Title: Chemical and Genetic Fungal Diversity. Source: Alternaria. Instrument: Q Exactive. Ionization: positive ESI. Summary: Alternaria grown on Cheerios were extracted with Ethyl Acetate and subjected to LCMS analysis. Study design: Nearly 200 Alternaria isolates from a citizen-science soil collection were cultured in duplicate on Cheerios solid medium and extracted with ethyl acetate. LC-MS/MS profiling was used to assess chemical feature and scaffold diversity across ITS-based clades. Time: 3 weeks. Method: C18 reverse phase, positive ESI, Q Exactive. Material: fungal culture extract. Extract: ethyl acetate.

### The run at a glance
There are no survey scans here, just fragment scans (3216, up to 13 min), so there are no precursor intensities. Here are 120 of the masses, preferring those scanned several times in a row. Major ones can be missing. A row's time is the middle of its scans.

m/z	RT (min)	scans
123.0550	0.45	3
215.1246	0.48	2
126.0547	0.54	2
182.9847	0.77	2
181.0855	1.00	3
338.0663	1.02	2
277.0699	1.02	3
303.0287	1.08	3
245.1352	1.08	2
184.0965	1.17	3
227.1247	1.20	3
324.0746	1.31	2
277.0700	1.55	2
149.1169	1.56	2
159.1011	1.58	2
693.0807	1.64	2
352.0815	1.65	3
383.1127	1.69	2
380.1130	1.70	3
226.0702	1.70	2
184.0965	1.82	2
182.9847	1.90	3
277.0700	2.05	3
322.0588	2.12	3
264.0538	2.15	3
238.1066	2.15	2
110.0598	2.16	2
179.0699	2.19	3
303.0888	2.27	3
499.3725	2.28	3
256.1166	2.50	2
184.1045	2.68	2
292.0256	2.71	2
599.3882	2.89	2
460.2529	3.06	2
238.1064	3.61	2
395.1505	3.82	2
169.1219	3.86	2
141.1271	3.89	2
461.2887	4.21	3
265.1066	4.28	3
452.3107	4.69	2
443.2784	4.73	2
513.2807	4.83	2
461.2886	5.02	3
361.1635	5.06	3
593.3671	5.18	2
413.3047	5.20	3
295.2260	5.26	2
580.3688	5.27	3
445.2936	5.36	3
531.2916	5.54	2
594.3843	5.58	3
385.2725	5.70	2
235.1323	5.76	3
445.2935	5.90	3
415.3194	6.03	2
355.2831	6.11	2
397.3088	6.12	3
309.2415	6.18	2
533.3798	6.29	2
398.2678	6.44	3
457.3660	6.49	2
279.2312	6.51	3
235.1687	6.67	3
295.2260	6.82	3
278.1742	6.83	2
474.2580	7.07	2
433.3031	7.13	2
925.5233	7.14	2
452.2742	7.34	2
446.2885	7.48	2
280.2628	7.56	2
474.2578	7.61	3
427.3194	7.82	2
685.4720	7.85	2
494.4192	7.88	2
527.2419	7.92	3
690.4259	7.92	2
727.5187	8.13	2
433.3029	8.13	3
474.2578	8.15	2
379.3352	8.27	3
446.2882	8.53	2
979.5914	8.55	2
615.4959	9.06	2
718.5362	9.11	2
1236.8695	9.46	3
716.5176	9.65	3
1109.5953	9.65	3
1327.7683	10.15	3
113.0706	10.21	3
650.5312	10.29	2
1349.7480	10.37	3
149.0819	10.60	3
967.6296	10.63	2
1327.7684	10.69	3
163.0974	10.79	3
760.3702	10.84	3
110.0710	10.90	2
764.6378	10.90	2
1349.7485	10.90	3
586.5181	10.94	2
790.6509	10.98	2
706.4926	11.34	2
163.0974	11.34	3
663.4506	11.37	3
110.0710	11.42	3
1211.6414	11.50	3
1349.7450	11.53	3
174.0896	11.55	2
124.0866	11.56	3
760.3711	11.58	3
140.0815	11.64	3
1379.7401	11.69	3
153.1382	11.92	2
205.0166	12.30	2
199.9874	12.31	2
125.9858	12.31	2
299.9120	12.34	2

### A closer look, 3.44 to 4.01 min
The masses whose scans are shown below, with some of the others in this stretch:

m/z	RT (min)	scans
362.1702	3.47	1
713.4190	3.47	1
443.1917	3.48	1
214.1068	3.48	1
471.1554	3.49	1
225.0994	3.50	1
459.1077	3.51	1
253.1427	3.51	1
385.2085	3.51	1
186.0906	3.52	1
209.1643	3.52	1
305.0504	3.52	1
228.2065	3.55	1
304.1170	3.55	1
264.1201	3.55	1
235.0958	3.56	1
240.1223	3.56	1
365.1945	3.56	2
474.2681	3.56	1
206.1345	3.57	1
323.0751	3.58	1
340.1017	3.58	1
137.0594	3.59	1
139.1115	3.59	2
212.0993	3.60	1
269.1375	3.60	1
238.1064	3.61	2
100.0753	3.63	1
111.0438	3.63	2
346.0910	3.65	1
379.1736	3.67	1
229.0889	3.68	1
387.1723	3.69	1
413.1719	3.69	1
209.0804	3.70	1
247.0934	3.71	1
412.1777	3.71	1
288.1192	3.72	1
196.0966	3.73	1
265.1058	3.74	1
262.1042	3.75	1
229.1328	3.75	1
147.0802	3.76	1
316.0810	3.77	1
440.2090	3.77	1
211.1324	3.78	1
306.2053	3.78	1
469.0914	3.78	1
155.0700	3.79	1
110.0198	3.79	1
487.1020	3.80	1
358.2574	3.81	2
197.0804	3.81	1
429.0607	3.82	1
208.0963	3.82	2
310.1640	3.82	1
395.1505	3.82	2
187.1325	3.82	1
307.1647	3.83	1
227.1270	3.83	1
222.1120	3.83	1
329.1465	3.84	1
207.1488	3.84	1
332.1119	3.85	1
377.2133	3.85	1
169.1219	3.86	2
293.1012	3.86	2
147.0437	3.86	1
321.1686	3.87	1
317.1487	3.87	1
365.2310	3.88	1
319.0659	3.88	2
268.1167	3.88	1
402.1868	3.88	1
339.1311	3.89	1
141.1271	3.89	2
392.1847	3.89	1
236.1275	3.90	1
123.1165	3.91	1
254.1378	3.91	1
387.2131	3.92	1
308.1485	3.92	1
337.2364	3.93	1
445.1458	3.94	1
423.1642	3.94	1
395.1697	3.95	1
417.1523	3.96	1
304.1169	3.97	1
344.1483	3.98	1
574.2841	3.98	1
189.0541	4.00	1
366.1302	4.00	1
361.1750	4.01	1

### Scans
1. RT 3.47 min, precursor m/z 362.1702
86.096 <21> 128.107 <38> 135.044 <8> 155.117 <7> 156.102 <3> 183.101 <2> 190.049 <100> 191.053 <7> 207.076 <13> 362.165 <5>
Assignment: Tentative composition C18H24N3O5+. Confidence 0.51.
Assigned peaks:
- 86.096 C5H12N+
- 128.107 C7H14NO+
- 135.044 C8H7O2+
- 155.117 C8H15N2O+
- 190.049 C10H8NO3+
- 207.076 C10H11N2O3+

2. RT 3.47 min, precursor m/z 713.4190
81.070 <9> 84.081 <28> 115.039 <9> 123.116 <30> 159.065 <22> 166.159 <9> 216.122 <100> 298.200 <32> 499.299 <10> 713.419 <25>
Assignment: Tentative composition C36H61N2O12+. Confidence 0.67.
Assigned peaks:
- 81.070 C6H9+
- 84.081 C5H10N+
- 115.039 C5H7O3+
- 123.116 C9H15+
- 159.065 C7H11O4+
- 166.159 C11H20N+
- 216.122 C10H18NO4+
- 298.200 C16H28NO4+
- 499.299 C25H43N2O8+
- 713.419 C36H61N2O12+ precursor

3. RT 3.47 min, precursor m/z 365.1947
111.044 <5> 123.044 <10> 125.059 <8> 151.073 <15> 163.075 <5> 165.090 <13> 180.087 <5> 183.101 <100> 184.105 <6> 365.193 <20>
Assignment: Tentative composition C20H29O6+. Confidence 0.71.
Assigned peaks:
- 111.044 C6H7O2+
- 123.044 C7H7O2+
- 125.059 C7H9O2+
- 163.075 C10H11O2+
- 165.090 C10H13O2+
- 183.101 C10H15O3+
- 365.193 C20H29O6+ precursor

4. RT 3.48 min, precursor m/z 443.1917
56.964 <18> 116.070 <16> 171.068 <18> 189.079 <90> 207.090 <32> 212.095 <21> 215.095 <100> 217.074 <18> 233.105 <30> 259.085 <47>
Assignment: Likely calcium adduct ion: CaC18H33N3O7+. Confidence 0.52.

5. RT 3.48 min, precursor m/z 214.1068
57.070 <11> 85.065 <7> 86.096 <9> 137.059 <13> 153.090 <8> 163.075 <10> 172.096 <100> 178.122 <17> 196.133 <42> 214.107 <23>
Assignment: Ion C10H16NO4+, likely [M+H]+ of C10H15NO4; structure open. Confidence 0.83.
Assigned peaks:
- 57.070 C4H9+
- 85.065 C5H9O+
- 86.096 C5H12N+
- 137.059 C8H9O2+ (C2H7NO2 lost)
- 153.090 C9H13O2+ (CH3NO2 lost)
- 172.096 C8H14NO3+ (C2H2O lost)
- 214.107 C10H16NO4+ precursor

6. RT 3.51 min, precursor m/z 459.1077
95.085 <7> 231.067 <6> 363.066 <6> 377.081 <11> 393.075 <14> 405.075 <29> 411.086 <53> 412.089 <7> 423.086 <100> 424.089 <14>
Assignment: Precursor loses 2 H2O to 423.086, 3 H2O to 405.075. By mass alone: 95.085 C7H11+.

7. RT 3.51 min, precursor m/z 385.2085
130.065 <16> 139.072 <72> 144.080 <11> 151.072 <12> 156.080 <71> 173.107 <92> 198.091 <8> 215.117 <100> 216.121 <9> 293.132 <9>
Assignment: By mass alone: 173.107 C11H13N2+, 156.080 C11H10N+, 144.080 C10H10N+, 130.065 C9H8N+.

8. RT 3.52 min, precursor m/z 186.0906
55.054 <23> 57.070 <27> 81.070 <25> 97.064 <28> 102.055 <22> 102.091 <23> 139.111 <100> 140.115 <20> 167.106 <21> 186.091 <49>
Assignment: Ion formula C12H12NO+; adduct and structure open. A better scan would help confirm this.

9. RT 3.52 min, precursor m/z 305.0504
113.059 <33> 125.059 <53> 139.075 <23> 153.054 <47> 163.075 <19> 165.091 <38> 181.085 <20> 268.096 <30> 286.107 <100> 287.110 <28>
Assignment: By mass alone: 113.059 C6H9O2+.

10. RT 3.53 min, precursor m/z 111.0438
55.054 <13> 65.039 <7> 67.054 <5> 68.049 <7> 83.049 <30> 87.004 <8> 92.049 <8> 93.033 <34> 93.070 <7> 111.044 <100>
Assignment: Ion C6H7O2+, likely [M+H]+ of C6H6O2; structure open. Confidence 0.92.
Chance of each structure for C6H6O2 [M+H]+:
- cyclohex-3-ene-1,2-dione, O=C1C=CCCC1=O, p=0.04
- 2-methylidenecyclopentane-1,3-dione, C=C1C(=O)CCC1=O, p=0.03
- 2-ethenyl-2H-furan-5-one, C=CC1C=CC(=O)O1, p=0.03
- none of these, p=0.90
Assigned peaks:
- 55.054 C4H7+ (C2O2 lost)
- 65.039 C5H5+ (CH2O2 lost)
- 67.054 C5H7+ (CO2 lost)
- 83.049 C5H7O+ (CO lost)
- 93.033 C6H5O+ (H2O lost)
- 111.044 C6H7O2+ precursor

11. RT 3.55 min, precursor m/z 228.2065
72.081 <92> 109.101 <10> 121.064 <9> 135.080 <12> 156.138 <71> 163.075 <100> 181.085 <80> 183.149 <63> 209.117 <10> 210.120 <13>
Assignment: Ion formula C12H26N3O+; adduct and structure open. A better scan would help confirm this. Confidence 0.94.
Assigned peaks:
- 72.081 C4H10N+
- 109.101 C8H13+
- 121.064 C8H9O+
- 156.138 C9H18NO+ (C3H8N2 lost)
- 183.149 C10H19N2O+ (C2H7N lost)

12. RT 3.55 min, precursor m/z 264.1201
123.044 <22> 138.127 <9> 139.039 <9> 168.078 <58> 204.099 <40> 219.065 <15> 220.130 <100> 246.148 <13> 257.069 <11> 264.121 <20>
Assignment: Ion C12H19NNaO4+, likely [M+Na]+ of C12H19NO4; structure open. A better scan would help confirm this. Confidence 0.84.
Assigned peaks:
- 123.044 C7H7O2+
- 138.127 C9H16N+
- 139.039 C7H7O3+
- 204.099 C10H15NNaO2+ (C2H4O2 lost)
- 220.130 C11H19NNaO2+ (CO2 lost)
- 264.121 C12H19NNaO4+ precursor

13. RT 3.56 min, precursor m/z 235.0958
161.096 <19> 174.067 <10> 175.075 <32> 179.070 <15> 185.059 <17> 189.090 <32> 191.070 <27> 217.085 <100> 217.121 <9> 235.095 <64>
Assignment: Ion C13H15O4+, likely [M+H]+ of C13H14O4; structure open. Confidence 0.82.
Assigned peaks:
- 161.096 C11H13O+ (C2H2O3 lost)
- 175.075 C11H11O2+ (C2H4O2 lost)
- 179.070 C10H11O3+ (C3H4O lost)
- 185.059 C12H9O2+
- 189.090 C12H13O2+ (CH2O2 lost)
- 191.070 C11H11O3+ (C2H4O lost)
- 217.085 C13H13O3+ (H2O lost)
- 235.095 C13H15O4+ precursor

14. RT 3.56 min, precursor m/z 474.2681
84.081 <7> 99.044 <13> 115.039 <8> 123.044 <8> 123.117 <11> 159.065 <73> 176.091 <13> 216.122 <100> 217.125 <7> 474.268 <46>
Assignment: Tentative composition C23H40NO9+. A better scan would help confirm this. Confidence 0.84.
Assigned peaks:
- 84.081 C5H10N+
- 99.044 C5H7O2+
- 115.039 C5H7O3+
- 123.044 C7H7O2+
- 123.117 C9H15+
- 159.065 C7H11O4+
- 176.091 C7H14NO4+
- 216.122 C10H18NO4+
- 474.268 C23H40NO9+ precursor

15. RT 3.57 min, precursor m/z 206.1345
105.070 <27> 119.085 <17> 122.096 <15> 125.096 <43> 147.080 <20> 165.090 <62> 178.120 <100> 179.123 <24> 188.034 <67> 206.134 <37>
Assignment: Unknown.

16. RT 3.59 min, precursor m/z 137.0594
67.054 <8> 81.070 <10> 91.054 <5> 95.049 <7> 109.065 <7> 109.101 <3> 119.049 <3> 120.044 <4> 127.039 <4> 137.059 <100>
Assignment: Ion formula C8H9O2+; adduct and structure open. Confidence 1.00.
Assigned peaks:
- 67.054 C5H7+ (C3H2O2 lost)
- 81.070 C6H9+ (C2O2 lost)
- 91.054 C7H7+ (CH2O2 lost)
- 95.049 C6H7O+ (C2H2O lost)
- 109.065 C7H9O+ (CO lost)
- 119.049 C8H7O+ (H2O lost)
- 137.059 C8H9O2+ precursor

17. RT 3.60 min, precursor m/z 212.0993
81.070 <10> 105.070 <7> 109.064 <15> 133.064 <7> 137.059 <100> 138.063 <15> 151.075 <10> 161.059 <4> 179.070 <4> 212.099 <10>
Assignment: Ion formula C11H15O4+; adduct and structure open. What was isolated is the M+1 isotope of that ion. Confidence 0.98.

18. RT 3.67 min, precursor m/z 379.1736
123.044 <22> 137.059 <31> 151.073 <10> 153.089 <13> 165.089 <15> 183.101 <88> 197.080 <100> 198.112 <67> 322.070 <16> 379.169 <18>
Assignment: Tentative composition C20H27O7+. Confidence 0.72.
Chance of each structure for C20H26O7 [M+H]+:
- CC(=O)CC1CCCC=CC(=O)OC(CC(C)=O)CCC(=O)C=CC(=O)O1 (in silico), p=0.15
- 4,7,9,9'-Tetrahydroxy-3,3'-dimethoxy-8-O-4'-neolignan, COc1cc(C(O)C(CO)Oc2ccc(CCCO)cc2OC)ccc1O, p=0.05
- none of these, p=0.80
Assigned peaks:
- 123.044 C7H7O2+
- 137.059 C8H9O2+
- 183.101 C10H15O3+
- 197.080 C10H13O4+

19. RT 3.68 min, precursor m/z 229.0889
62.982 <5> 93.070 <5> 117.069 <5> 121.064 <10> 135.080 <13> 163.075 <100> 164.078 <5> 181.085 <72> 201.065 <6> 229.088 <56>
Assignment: Ion C11H17O3S+, likely [M+H]+ of C11H16O3S; structure open. Confidence 0.86.
Assigned peaks:
- 93.070 C7H9+
- 117.069 C9H9+
- 121.064 C8H9O+
- 135.080 C9H11O+ (C2H6O2S lost)
- 163.075 C10H11O2+
- 181.085 C10H13O3+ (CH4S lost)
- 229.088 C11H17O3S+ precursor

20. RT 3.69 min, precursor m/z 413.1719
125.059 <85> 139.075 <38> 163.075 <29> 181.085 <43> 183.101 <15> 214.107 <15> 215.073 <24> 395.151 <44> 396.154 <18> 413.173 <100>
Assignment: By mass alone: 125.059 C7H9O2+.

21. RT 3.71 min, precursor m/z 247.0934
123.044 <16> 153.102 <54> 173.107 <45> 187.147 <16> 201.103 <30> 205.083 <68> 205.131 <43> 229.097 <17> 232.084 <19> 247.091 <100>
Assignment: Ion C12H16NaO4+, likely [M+Na]+ of C12H16O4; structure open.

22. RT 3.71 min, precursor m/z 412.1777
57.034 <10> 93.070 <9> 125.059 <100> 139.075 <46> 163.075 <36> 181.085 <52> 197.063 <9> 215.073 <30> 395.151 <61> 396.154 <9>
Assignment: Ion C20H30NO6S+, likely [M+NH4]+ of C20H26O6S; structure open. Confidence 0.86.
Assigned peaks:
- 57.034 C3H5O+
- 93.070 C7H9+
- 125.059 C7H9O2+
- 139.075 C8H11O2+
- 163.075 C10H11O2+
- 181.085 C10H13O3+
- 197.063 C10H13O2S+
- 215.073 C10H15O3S+
- 395.151 C20H27O6S+ (NH3 lost)

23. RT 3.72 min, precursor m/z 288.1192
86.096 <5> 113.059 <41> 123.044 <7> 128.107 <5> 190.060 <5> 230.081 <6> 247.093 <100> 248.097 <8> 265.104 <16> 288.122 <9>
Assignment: By mass alone: 123.044 C7H7O2+, 113.059 C6H9O2+, 86.096 C5H12N+.

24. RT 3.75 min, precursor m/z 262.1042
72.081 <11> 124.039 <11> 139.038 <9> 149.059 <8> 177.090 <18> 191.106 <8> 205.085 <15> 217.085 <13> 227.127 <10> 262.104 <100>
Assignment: Ion C12H17NNaO4+, likely [M+Na]+ of C12H17NO4; structure open. A better scan would help confirm this. Confidence 0.74.
Chance of each structure for C12H17NO4 [M+Na]+:
- Dihydroisoflavipucine, Cc1cc2c(c(=O)[nH]1)OC(C(O)CC(C)C)O2, p=0.14
- none of these, p=0.86
Assigned peaks:
- 72.081 C4H10N+
- 124.039 C6H6NO2+
- 139.038 C7H7O3+
- 149.059 C9H9O2+
- 177.090 C11H13O2+ (CH4NNaO2 lost)
- 191.106 C12H15O2+ (H2NNaO2 lost)
- 205.085 C12H13O3+
- 262.104 C12H17NNaO4+ precursor

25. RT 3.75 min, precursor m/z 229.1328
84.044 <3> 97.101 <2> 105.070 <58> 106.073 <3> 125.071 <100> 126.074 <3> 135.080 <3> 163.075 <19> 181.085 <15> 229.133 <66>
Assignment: Ion C14H17N2O+, likely [M+H]+ of C14H16N2O; structure open. Confidence 0.86.
Assigned peaks:
- 105.070 C8H9+
- 125.071 C6H9N2O+
- 229.133 C14H17N2O+ precursor

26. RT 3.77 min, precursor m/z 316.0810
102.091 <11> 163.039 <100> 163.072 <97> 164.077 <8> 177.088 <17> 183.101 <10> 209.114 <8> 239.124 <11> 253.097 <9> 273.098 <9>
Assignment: Tentative composition C16H14NO6+.

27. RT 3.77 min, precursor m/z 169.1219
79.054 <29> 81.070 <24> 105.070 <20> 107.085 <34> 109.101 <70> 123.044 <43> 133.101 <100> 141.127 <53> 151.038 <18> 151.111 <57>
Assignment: Ion formula C10H17O2+; adduct and structure open. Confidence 1.00.
Assigned peaks:
- 79.054 C6H7+ (C4H10O2 lost)
- 81.070 C6H9+ (C4H8O2 lost)
- 105.070 C8H9+
- 107.085 C8H11+ (C2H6O2 lost)
- 109.101 C8H13+ (C2H4O2 lost)
- 133.101 C10H13+ (2 H2O lost)
- 141.127 C9H17O+ (CO lost)
- 151.111 C10H15O+ (H2O lost)

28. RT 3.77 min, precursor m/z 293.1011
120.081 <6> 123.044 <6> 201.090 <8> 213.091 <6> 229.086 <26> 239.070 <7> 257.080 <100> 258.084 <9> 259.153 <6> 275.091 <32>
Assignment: Level 3: C15H16O6 | [M+H]+ | Altenuene or isomer | O=C1OC2(C)CC(O)C(O)C=C2c2cc(OC)cc(O)c21.
Assigned peaks:
- 201.090 C13H13O2+ (C2H4O4 lost)
- 213.091 C14H13O2+ (CH4O4 lost)
- 229.086 C14H13O3+ (CH2O2 + H2O lost)
- 239.070 C15H11O3+ (3 H2O lost)
- 257.080 C15H13O4+ (2 H2O lost)
- 275.091 C15H15O5+ (H2O lost)

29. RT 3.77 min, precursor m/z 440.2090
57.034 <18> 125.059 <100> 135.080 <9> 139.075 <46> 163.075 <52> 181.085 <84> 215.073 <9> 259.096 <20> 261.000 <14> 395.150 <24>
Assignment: Tentative formulas, best first: C22H34NO6S+ 0.79. If C22H34NO6S+: peaks explained: 395.150 C20H27O6S+, 259.096 C15H15O4+, 215.073 C10H15O3S+, 181.085 C10H13O3+, 163.075 C10H11O2+, 139.075 C8H11O2+, 135.080 C9H11O+, 125.059 C7H9O2+, 57.034 C3H5O+.

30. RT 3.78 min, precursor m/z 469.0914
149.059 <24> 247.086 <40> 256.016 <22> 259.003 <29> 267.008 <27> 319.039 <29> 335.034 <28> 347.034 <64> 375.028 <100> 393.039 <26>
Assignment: Likely metal adduct ion. Confidence 0.60.

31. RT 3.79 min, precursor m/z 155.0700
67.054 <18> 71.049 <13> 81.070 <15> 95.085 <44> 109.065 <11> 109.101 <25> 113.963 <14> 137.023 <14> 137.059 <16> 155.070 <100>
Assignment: Precursor loses H2O to 137.059, CH2O2 to 109.065, C2H2O3 to 81.070. By mass alone: 137.059 C8H9O2+, 109.065 C7H9O+, 95.085 C7H11+, 81.070 C6H9+, 71.049 C4H7O+, 67.054 C5H7+.

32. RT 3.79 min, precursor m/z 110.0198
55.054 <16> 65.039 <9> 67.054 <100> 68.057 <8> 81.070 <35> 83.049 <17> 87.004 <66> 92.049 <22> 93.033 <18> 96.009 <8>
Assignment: By mass alone: 65.039 C5H5+.

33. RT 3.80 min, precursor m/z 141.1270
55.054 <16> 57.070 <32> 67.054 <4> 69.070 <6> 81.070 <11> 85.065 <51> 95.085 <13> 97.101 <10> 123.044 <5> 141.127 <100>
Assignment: Ion formula C9H17O+; adduct and structure open. Confidence 1.00.
Assigned peaks:
- 55.054 C4H7+ (C5H10O lost)
- 57.070 C4H9+ (C5H8O lost)
- 67.054 C5H7+ (C4H10O lost)
- 69.070 C5H9+ (C4H8O lost)
- 81.070 C6H9+ (C3H8O lost)
- 85.065 C5H9O+ (C4H8 lost)
- 95.085 C7H11+ (C2H6O lost)
- 97.101 C7H13+ (C2H4O lost)
- 141.127 C9H17O+ precursor

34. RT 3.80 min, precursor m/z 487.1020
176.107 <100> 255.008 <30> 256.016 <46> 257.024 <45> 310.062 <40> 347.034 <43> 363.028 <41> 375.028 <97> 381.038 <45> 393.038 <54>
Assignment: Likely metal adduct ion. Confidence 0.59.

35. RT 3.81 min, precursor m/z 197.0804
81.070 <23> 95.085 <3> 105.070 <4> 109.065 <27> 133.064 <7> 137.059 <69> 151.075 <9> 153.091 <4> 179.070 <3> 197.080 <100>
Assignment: Ion C10H13O4+, likely [M+H]+ of C10H12O4; structure open. Confidence 0.94.
Assigned peaks:
- 81.070 C6H9+
- 95.085 C7H11+
- 105.070 C8H9+ (C2H4O4 lost)
- 109.065 C7H9O+ (C3H4O3 lost)
- 133.064 C9H9O+ (CH2O2 + H2O lost)
- 137.059 C8H9O2+ (C2H4O2 lost)
- 151.075 C9H11O2+ (CH2O2 lost)
- 153.091 C9H13O2+ (CO2 lost)
- 179.070 C10H11O3+ (H2O lost)
- 197.080 C10H13O4+ precursor

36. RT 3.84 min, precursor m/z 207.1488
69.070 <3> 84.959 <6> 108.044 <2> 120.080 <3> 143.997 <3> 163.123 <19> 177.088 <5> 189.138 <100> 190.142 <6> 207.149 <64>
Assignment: Ion C12H19N2O+, likely [M+H]+ of C12H18N2O; structure open. Confidence 0.75.
Assigned peaks:
- 163.123 C10H15N2+ (C2H4O lost)
- 189.138 C12H17N2+ (H2O lost)
- 207.149 C12H19N2O+ precursor

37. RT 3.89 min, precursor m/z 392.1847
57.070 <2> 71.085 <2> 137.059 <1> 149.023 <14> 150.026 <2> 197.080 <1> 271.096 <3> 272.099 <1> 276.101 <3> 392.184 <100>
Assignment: Ion C24H26NO4+; neutral C24H25NO4, RDBE 13; structure open.
Assigned peaks:
- 57.070 C4H9+
- 71.085 C5H11+
- 137.059 C8H9O2+
- 149.023 C8H5O3+
- 197.080 C10H13O4+
- 271.096 C16H15O4+
- 276.101 C18H14NO2+
- 392.184 C24H26NO4+ precursor

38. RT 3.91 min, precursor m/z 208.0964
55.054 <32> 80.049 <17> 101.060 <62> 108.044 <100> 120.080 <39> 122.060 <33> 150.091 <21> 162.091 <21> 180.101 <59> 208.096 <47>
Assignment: Ion formula C11H14NO3+; adduct and structure open. Confidence 0.99.
Assigned peaks:
- 55.054 C4H7+
- 80.049 C5H6N+
- 101.060 C5H9O2+
- 108.044 C6H6NO+
- 120.080 C8H10N+ (C3H4O3 lost)
- 122.060 C7H8NO+ (C4H6O2 lost)
- 150.091 C9H12NO+ (C2H2O2 lost)
- 162.091 C10H12NO+ (CH2O2 lost)
- 180.101 C10H14NO2+ (CO lost)
- 208.096 C11H14NO3+ precursor

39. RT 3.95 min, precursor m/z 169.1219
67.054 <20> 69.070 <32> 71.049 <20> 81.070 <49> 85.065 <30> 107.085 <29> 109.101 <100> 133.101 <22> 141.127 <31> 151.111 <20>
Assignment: Ion formula C10H17O2+; adduct and structure open. Confidence 1.00.
Assigned peaks:
- 67.054 C5H7+
- 69.070 C5H9+
- 71.049 C4H7O+ (C6H10O lost)
- 81.070 C6H9+ (C4H8O2 lost)
- 85.065 C5H9O+ (C5H8O lost)
- 107.085 C8H11+ (C2H6O2 lost)
- 109.101 C8H13+ (C2H4O2 lost)
- 133.101 C10H13+ (2 H2O lost)
- 141.127 C9H17O+ (CO lost)
- 151.111 C10H15O+ (H2O lost)

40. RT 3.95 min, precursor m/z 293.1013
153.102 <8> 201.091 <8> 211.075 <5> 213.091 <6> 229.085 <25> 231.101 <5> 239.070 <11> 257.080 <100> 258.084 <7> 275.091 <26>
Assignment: [M+H]+, C15H16O6, COc1cc(O)c2c(c1)C1=CC(O)C(O)CC1(C)OC2=O, Altenuene [level 2].
Assigned peaks:
- 201.091 C13H13O2+ (C2H4O4 lost)
- 211.075 C14H11O2+
- 213.091 C14H13O2+ (CH4O4 lost)
- 229.085 C14H13O3+ (CH2O2 + H2O lost)
- 231.101 C14H15O3+ (CH2O3 lost)
- 239.070 C15H11O3+ (3 H2O lost)
- 257.080 C15H13O4+ (2 H2O lost)
- 275.091 C15H15O5+ (H2O lost)

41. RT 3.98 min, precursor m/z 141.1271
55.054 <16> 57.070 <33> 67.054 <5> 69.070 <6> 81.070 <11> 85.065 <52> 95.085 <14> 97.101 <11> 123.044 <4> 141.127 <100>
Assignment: Ion formula C9H17O+; adduct and structure open. Confidence 1.00.
Assigned peaks:
- 55.054 C4H7+ (C5H10O lost)
- 57.070 C4H9+ (C5H8O lost)
- 67.054 C5H7+ (C4H10O lost)
- 69.070 C5H9+ (C4H8O lost)
- 81.070 C6H9+ (C3H8O lost)
- 85.065 C5H9O+ (C4H8 lost)
- 95.085 C7H11+ (C2H6O lost)
- 97.101 C7H13+ (C2H4O lost)
- 141.127 C9H17O+ precursor

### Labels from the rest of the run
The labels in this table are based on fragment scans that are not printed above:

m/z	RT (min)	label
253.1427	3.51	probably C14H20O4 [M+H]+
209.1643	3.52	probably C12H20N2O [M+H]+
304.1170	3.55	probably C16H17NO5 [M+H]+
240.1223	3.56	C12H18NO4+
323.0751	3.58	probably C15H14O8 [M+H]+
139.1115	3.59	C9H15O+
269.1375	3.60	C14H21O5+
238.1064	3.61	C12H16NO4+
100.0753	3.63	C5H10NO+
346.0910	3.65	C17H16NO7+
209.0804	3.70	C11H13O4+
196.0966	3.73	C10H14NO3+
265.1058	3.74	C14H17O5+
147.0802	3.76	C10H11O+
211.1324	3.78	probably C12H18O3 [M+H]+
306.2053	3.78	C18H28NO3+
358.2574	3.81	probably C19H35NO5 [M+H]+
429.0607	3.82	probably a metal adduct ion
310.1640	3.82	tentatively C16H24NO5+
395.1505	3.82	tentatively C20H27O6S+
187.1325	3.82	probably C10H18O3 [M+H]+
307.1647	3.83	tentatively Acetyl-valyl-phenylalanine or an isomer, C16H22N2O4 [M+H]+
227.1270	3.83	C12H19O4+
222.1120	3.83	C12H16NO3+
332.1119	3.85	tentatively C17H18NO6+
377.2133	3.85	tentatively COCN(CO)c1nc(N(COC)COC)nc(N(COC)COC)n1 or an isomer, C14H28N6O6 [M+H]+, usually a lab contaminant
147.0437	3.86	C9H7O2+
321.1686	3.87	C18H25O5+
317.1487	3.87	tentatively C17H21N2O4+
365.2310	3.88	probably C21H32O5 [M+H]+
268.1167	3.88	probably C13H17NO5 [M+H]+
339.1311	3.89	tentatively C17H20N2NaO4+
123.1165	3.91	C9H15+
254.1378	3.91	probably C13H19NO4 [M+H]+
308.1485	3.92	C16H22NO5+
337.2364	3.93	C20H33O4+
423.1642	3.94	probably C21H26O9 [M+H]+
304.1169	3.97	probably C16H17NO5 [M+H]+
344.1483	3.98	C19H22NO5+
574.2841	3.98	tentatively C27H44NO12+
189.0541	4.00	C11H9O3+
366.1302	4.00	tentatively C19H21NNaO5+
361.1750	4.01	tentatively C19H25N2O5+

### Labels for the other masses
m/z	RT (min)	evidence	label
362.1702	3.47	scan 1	tentatively C18H24N3O5+
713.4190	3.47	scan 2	tentatively C36H61N2O12+
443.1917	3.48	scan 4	probably a calcium adduct ion
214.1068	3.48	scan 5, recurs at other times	probably C10H15NO4 [M+H]+ (perhaps background, or a peak's tail)
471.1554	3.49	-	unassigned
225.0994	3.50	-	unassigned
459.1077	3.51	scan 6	unassigned
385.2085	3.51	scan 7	unassigned
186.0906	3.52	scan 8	probably C12H12NO+
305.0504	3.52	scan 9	unassigned
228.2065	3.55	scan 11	probably C12H26N3O+
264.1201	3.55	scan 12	probably C12H19NO4 [M+Na]+
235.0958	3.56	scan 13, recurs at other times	probably C13H14O4 [M+H]+ (perhaps background, or a peak's tail)
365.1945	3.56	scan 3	tentatively C20H29O6+
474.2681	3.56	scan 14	tentatively C23H40NO9+
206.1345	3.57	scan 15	unassigned
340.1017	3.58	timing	probably [M+NH4]+ of the molecule that gives 323.0751 (C15H14O8)
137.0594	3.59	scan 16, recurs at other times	C8H9O2+ (perhaps background, or a peak's tail)
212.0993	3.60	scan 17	perhaps an isotope peak of C11H15O4+
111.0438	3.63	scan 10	probably C6H6O2 [M+H]+
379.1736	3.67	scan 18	tentatively C20H27O7+
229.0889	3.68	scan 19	probably C11H16O3S [M+H]+
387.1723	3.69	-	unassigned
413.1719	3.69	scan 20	unassigned
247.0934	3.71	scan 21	probably C12H16O4 [M+Na]+
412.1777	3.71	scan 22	probably C20H26O6S [M+NH4]+
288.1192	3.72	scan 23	unassigned
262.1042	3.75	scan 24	probably C12H17NO4 [M+Na]+
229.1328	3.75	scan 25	probably C14H16N2O [M+H]+
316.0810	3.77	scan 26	tentatively C16H14NO6+
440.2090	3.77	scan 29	unassigned
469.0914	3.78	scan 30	probably a metal adduct ion
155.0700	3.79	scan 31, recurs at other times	unassigned (perhaps background, or a peak's tail)
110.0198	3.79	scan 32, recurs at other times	unassigned (perhaps background, or a peak's tail)
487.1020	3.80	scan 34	probably a metal adduct ion
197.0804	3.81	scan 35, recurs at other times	probably C10H12O4 [M+H]+ (perhaps background, or a peak's tail)
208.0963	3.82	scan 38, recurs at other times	C11H14NO3+ (perhaps background, or a peak's tail)
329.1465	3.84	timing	probably [M+Na]+ of the molecule that gives 307.1647 (tentatively Acetyl-valyl-phenylalanine or an isomer)
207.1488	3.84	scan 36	probably C12H18N2O [M+H]+
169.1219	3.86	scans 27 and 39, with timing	probably [M+H-H2O]+ of the molecule that gives 187.1325 (C10H18O3)
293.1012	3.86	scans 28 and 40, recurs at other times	putatively Altenuene, C15H16O6 [M+H]+ (perhaps background, or a peak's tail)
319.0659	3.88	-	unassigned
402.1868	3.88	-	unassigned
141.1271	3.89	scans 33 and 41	C9H17O+
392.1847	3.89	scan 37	C24H26NO4+
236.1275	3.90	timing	probably [M+H-H2O]+ of the molecule that gives 254.1378 (C13H19NO4)
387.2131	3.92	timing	probably [M+Na]+ of the molecule that gives 365.2310 (C21H32O5)
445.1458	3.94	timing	probably [M+Na]+ of the molecule that gives 423.1642 (C21H26O9)
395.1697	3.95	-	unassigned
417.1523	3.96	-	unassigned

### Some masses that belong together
- At 3.58 min, 2 masses probably come from one molecule, C15H14O8: 323.0751 [M+H]+ and 340.1017 [M+NH4]+.
- At 3.82 min, 2 masses probably come from one molecule, C10H18O3: 187.1325 [M+H]+ and 169.1219 [M+H-H2O]+.
- At 3.83 min, 2 masses probably come from one molecule, tentatively Acetyl-valyl-phenylalanine or an isomer (C16H22N2O4): 307.1647 [M+H]+ and 329.1465 [M+Na]+.
- At 3.88 min, 2 masses probably come from one molecule, C21H32O5: 365.2310 [M+H]+ and 387.2131 [M+Na]+.
- At 3.91 min, 2 masses probably come from one molecule, C13H19NO4: 254.1378 [M+H]+ and 236.1275 [M+H-H2O]+.
- At 3.94 min, 2 masses probably come from one molecule, C21H26O9: 423.1642 [M+H]+ and 445.1458 [M+Na]+.